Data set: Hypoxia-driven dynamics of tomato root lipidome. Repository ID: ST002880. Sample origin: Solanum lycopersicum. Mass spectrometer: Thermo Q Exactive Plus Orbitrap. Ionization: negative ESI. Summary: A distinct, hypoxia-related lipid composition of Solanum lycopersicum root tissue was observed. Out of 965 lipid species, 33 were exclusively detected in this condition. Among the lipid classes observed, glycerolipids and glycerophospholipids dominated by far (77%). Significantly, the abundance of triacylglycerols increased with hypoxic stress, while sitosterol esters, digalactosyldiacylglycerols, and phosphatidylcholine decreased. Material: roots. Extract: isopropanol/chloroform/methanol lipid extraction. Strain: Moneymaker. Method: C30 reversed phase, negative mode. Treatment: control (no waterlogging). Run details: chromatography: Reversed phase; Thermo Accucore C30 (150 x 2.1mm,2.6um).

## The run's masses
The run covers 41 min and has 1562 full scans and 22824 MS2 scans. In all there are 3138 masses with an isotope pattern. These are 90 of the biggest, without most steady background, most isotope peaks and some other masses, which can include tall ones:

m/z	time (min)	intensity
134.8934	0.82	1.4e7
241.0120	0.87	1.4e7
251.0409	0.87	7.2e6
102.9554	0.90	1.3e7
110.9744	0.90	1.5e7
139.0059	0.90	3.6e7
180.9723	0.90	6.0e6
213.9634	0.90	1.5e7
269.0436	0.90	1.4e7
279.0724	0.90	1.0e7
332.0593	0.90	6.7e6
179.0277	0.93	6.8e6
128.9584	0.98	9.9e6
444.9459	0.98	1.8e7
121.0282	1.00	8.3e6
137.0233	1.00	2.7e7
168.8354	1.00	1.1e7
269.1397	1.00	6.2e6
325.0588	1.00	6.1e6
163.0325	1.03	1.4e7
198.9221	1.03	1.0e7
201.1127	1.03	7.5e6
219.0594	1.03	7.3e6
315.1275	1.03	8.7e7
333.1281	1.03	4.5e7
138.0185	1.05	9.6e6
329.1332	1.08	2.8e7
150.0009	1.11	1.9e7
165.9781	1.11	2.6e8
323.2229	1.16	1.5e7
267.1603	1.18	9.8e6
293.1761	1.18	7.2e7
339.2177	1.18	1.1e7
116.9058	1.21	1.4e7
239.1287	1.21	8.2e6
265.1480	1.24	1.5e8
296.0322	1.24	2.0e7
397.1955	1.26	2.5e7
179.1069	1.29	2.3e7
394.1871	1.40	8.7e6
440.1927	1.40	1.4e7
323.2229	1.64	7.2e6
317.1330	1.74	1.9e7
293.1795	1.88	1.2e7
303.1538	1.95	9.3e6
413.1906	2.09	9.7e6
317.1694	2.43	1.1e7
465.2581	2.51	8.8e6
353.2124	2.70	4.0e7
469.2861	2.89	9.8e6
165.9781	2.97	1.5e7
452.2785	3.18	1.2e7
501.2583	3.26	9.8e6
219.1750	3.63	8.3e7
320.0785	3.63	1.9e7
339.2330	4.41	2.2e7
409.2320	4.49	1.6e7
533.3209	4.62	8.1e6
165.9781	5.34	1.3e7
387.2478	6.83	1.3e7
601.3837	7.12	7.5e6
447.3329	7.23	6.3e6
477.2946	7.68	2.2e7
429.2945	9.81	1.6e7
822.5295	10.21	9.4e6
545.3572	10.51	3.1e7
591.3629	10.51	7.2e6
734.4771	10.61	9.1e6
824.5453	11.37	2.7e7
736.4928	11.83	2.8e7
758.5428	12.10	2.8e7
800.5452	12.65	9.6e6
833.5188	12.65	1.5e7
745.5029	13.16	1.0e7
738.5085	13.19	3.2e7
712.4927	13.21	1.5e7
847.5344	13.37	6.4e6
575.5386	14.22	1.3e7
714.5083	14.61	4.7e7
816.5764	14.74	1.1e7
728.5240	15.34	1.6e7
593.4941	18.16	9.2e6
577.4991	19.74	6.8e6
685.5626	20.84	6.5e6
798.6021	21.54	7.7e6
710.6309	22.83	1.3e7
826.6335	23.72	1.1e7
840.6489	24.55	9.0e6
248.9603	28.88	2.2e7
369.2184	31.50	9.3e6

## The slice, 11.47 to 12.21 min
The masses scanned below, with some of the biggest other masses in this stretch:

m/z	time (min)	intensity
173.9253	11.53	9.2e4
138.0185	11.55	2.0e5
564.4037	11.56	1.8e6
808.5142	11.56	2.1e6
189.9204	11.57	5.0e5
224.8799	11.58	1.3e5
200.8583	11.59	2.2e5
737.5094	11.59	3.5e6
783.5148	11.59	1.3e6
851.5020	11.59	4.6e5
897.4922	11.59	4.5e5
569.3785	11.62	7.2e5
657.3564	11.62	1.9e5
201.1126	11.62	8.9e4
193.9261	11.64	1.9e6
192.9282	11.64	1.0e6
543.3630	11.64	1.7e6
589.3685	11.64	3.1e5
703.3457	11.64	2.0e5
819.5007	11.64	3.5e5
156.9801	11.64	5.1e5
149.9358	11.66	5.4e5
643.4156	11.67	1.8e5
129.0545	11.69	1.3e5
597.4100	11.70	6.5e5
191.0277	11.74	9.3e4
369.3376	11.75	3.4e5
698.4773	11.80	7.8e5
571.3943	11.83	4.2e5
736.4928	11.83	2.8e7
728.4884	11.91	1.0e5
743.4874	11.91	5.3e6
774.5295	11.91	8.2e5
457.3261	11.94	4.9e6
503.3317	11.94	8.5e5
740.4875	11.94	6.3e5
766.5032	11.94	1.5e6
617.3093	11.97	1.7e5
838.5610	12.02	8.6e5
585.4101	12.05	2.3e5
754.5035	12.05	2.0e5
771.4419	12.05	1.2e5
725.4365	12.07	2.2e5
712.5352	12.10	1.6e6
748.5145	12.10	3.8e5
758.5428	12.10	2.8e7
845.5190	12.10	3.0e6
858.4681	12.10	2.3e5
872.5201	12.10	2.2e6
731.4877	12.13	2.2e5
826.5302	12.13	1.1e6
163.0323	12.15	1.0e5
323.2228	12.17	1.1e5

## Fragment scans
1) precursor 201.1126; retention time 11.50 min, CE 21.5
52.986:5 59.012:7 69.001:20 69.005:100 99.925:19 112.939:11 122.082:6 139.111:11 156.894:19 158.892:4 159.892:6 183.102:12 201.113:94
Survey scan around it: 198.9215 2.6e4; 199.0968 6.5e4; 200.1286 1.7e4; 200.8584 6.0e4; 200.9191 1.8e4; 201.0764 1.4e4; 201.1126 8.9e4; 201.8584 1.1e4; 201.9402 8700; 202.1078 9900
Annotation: Reads as inorganic or metal-containing ion. This scan alone may not settle the call. Confidence 0.78. The spectrum may be mixed.

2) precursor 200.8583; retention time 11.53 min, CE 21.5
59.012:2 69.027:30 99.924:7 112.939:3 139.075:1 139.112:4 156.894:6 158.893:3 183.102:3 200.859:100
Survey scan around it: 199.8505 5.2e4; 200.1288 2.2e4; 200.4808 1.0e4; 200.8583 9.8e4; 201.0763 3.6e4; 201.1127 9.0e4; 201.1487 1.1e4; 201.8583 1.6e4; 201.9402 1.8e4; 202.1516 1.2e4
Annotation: Reads as inorganic or metal-containing ion. This scan alone may not settle the call. Confidence 0.78. The spectrum may be mixed.

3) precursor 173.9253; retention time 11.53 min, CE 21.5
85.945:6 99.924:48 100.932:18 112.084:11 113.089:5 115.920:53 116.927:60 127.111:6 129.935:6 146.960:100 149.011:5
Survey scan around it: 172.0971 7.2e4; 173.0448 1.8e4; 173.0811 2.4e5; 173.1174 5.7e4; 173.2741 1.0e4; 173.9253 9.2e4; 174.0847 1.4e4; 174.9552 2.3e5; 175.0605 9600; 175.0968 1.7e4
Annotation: Reads as inorganic or metal-containing ion. Confidence 0.80.

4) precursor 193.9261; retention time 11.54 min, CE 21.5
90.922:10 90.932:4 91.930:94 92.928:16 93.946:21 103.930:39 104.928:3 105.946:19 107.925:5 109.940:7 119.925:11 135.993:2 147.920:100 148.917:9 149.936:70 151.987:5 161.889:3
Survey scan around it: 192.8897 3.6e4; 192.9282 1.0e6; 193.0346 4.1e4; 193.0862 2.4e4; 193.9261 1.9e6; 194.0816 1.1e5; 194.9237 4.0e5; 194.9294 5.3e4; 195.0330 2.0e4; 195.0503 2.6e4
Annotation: Reads as inorganic or metal-containing ion. Confidence 0.80.

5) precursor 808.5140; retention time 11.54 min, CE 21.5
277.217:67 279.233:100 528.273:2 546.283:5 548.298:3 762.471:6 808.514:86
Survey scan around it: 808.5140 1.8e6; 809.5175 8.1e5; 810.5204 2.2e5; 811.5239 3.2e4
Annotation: Probably PS 38:5, C44H76NO10P, as [M-H]-. Confidence 0.79.
Peaks:
808.514: C44H75NO10P- (precursor)
762.471: C42H69NO9P- loss of C2H6O
546.283: C26H45NO9P-
279.233: C18H31O2-
277.217: C18H29O2-

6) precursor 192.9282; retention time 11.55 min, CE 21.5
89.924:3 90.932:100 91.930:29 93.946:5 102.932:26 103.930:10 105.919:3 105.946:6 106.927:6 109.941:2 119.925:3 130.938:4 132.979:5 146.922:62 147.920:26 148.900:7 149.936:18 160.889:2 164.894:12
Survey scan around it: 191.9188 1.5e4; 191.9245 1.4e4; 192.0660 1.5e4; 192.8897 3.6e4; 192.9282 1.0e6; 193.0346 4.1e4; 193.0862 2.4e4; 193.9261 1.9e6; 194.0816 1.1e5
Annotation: Reads as inorganic or metal-containing ion. Confidence 0.80.

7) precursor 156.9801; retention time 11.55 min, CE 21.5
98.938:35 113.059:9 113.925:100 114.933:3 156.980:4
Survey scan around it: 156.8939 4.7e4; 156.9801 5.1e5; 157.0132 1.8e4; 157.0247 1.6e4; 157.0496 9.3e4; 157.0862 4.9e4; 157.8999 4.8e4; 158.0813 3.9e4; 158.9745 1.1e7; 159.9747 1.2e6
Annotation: Reads as inorganic or metal-containing ion. Confidence 0.80.

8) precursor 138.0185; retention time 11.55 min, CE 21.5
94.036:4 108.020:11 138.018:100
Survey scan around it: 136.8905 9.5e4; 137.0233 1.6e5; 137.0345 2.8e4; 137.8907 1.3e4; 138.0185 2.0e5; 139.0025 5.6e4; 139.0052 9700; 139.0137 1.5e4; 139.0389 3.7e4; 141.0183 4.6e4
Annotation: Reads as inorganic or metal-containing ion. This scan alone may not settle the call. Confidence 0.78.

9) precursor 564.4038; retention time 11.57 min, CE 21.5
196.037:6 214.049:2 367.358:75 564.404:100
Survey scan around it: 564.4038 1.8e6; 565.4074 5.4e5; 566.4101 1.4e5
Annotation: A weak lead: LPE 24:0, C29H60NO7P, [M-H]-. Confidence 0.60.
Peaks:
564.404: C29H59NO7P- (precursor)
367.358: C24H47O2-
196.037: C5H11NO5P-

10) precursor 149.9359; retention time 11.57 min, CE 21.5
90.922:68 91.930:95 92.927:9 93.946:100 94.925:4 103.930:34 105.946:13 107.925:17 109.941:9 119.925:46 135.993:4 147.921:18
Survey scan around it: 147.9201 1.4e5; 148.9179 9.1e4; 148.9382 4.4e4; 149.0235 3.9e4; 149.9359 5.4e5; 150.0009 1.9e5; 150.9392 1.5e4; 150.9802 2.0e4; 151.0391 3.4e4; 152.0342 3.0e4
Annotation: Reads as inorganic or metal-containing ion. Confidence 0.80.

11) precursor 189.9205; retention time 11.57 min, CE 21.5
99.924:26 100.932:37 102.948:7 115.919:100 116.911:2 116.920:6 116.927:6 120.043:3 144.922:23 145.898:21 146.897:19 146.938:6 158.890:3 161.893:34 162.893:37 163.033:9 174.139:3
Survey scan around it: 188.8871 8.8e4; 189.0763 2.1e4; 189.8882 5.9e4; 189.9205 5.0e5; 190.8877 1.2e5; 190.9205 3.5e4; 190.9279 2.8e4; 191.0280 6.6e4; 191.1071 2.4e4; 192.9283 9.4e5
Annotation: Reads as inorganic or metal-containing ion. Confidence 0.80.

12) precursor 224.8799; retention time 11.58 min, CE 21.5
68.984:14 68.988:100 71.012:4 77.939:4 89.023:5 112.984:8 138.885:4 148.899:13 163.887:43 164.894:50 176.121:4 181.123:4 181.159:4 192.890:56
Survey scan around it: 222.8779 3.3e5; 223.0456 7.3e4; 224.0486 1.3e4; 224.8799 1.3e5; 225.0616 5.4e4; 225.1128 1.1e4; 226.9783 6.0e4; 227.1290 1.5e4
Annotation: Reads as inorganic or metal-containing ion. Confidence 0.80.

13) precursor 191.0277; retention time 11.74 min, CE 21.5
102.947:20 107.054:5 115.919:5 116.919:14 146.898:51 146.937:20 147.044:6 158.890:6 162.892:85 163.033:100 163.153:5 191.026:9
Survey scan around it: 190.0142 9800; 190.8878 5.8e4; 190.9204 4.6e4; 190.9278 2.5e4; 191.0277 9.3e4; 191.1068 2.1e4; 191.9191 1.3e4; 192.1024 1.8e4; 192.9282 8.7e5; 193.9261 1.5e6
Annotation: Reads as inorganic or metal-containing ion. Confidence 0.80. The spectrum may be mixed.

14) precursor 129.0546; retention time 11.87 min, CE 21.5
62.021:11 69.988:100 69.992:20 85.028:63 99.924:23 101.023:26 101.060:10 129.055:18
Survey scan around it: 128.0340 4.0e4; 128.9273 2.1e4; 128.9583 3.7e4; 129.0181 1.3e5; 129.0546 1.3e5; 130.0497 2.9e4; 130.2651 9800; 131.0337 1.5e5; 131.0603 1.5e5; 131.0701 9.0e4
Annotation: Formula: undetermined. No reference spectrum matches. The spectrum may be mixed.

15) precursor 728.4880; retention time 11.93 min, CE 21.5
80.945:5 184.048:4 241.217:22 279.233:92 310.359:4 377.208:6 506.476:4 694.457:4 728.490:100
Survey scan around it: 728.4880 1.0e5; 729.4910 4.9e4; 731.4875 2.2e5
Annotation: C39H71NO9P-; most likely C39H72NO9P as [M-H]-. No structure assigned. Confidence 0.73. Likely class: Glycerophospholipids.
Peaks:
728.490: C39H71NO9P- (precursor)
279.233: C18H31O2-
241.217: C15H29O2-

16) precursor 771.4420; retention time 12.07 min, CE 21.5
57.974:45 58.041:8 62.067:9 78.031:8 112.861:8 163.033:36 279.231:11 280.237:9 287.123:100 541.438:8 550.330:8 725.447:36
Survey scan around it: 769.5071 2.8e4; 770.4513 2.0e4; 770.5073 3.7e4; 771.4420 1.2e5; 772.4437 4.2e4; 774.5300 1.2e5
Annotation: Tentative composition C38H67F3O10P-. This ion alone may not settle the call. Confidence 0.74.
Peaks:
541.438: C32H62O4P-
279.231: C16H30F3-

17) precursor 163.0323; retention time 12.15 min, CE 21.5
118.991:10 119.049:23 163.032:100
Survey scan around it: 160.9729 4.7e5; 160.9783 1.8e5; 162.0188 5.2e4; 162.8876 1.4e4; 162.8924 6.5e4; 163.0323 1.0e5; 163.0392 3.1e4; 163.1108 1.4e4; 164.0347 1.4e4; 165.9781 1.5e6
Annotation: Reads as inorganic or metal-containing ion. This scan alone may not settle the call. Confidence 0.77. The spectrum may be mixed.

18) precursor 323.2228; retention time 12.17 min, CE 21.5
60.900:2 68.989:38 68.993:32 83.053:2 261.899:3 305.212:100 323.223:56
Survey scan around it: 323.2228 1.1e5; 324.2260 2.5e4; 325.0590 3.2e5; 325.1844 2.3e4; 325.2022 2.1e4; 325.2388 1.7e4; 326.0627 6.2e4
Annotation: Tentative composition C19H31O4-. Confidence 0.85.
Peaks:
323.223: C19H31O4- (precursor)
305.212: C19H29O3- loss of H2O

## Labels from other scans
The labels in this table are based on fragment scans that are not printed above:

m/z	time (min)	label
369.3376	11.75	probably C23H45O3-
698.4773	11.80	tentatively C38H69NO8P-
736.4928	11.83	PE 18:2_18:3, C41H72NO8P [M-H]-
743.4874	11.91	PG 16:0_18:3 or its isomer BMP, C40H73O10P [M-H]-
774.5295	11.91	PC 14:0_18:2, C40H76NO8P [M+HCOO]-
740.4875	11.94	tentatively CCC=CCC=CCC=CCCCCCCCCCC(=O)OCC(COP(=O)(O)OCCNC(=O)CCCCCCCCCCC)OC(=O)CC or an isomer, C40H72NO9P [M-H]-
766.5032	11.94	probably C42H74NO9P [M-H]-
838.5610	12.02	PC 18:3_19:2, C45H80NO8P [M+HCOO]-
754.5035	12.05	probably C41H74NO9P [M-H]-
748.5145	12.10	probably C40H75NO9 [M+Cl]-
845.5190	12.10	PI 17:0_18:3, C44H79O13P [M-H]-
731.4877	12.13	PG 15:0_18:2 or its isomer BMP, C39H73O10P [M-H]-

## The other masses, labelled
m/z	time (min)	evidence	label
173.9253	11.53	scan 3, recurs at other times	probably an inorganic or metal-containing ion (perhaps background, or a peak's tail)
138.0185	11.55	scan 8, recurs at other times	probably an inorganic or metal-containing ion (perhaps background, or a peak's tail)
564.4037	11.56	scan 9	tentatively LPE 24:0, C29H60NO7P [M-H]-
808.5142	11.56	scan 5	likely PS 38:5, C44H76NO10P [M-H]-
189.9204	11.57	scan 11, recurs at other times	probably an inorganic or metal-containing ion (perhaps background, or a peak's tail)
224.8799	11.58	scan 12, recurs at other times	probably an inorganic or metal-containing ion (perhaps background, or a peak's tail)
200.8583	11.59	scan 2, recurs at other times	probably an inorganic or metal-containing ion (perhaps background, or a peak's tail)
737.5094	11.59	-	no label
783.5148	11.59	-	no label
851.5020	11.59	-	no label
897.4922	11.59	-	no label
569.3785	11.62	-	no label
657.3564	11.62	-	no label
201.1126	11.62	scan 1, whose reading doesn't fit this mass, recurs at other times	no label (perhaps background, or a peak's tail)
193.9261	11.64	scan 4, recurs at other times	probably an inorganic or metal-containing ion (perhaps background, or a peak's tail)
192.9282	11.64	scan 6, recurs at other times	probably an inorganic or metal-containing ion (perhaps background, or a peak's tail)
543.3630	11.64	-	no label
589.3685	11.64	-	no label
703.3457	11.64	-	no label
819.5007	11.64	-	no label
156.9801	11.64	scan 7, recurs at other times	probably an inorganic or metal-containing ion (perhaps background, or a peak's tail)
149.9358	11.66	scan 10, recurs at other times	probably an inorganic or metal-containing ion (perhaps background, or a peak's tail)
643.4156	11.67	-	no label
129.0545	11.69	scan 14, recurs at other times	no label (perhaps background, or a peak's tail)
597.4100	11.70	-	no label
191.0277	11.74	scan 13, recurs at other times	probably an inorganic or metal-containing ion (perhaps background, or a peak's tail)
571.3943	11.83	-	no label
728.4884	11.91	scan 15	probably C39H72NO9P [M-H]-
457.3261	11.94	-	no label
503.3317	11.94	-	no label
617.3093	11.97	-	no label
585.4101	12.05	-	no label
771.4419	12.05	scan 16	tentatively C38H67F3O10P-
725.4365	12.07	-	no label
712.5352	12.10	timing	probably [M-H]- of the molecule that gives 748.5145 (C40H75NO9)
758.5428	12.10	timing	probably [M+HCOO]- of the molecule that gives 748.5145 (C40H75NO9)
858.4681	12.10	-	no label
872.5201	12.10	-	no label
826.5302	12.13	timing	probably [M+CF3COO]- of the molecule that gives 748.5145 (C40H75NO9)
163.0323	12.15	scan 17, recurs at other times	probably an inorganic or metal-containing ion (perhaps background, or a peak's tail)
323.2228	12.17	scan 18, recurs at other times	tentatively C19H31O4- (perhaps background, or a peak's tail)

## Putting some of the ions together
- At 12.10 min, 4 masses probably come from one molecule, C40H75NO9: 748.5145 [M+Cl]-, 712.5352 [M-H]-, 758.5428 [M+HCOO]- and 826.5302 [M+CF3COO]-.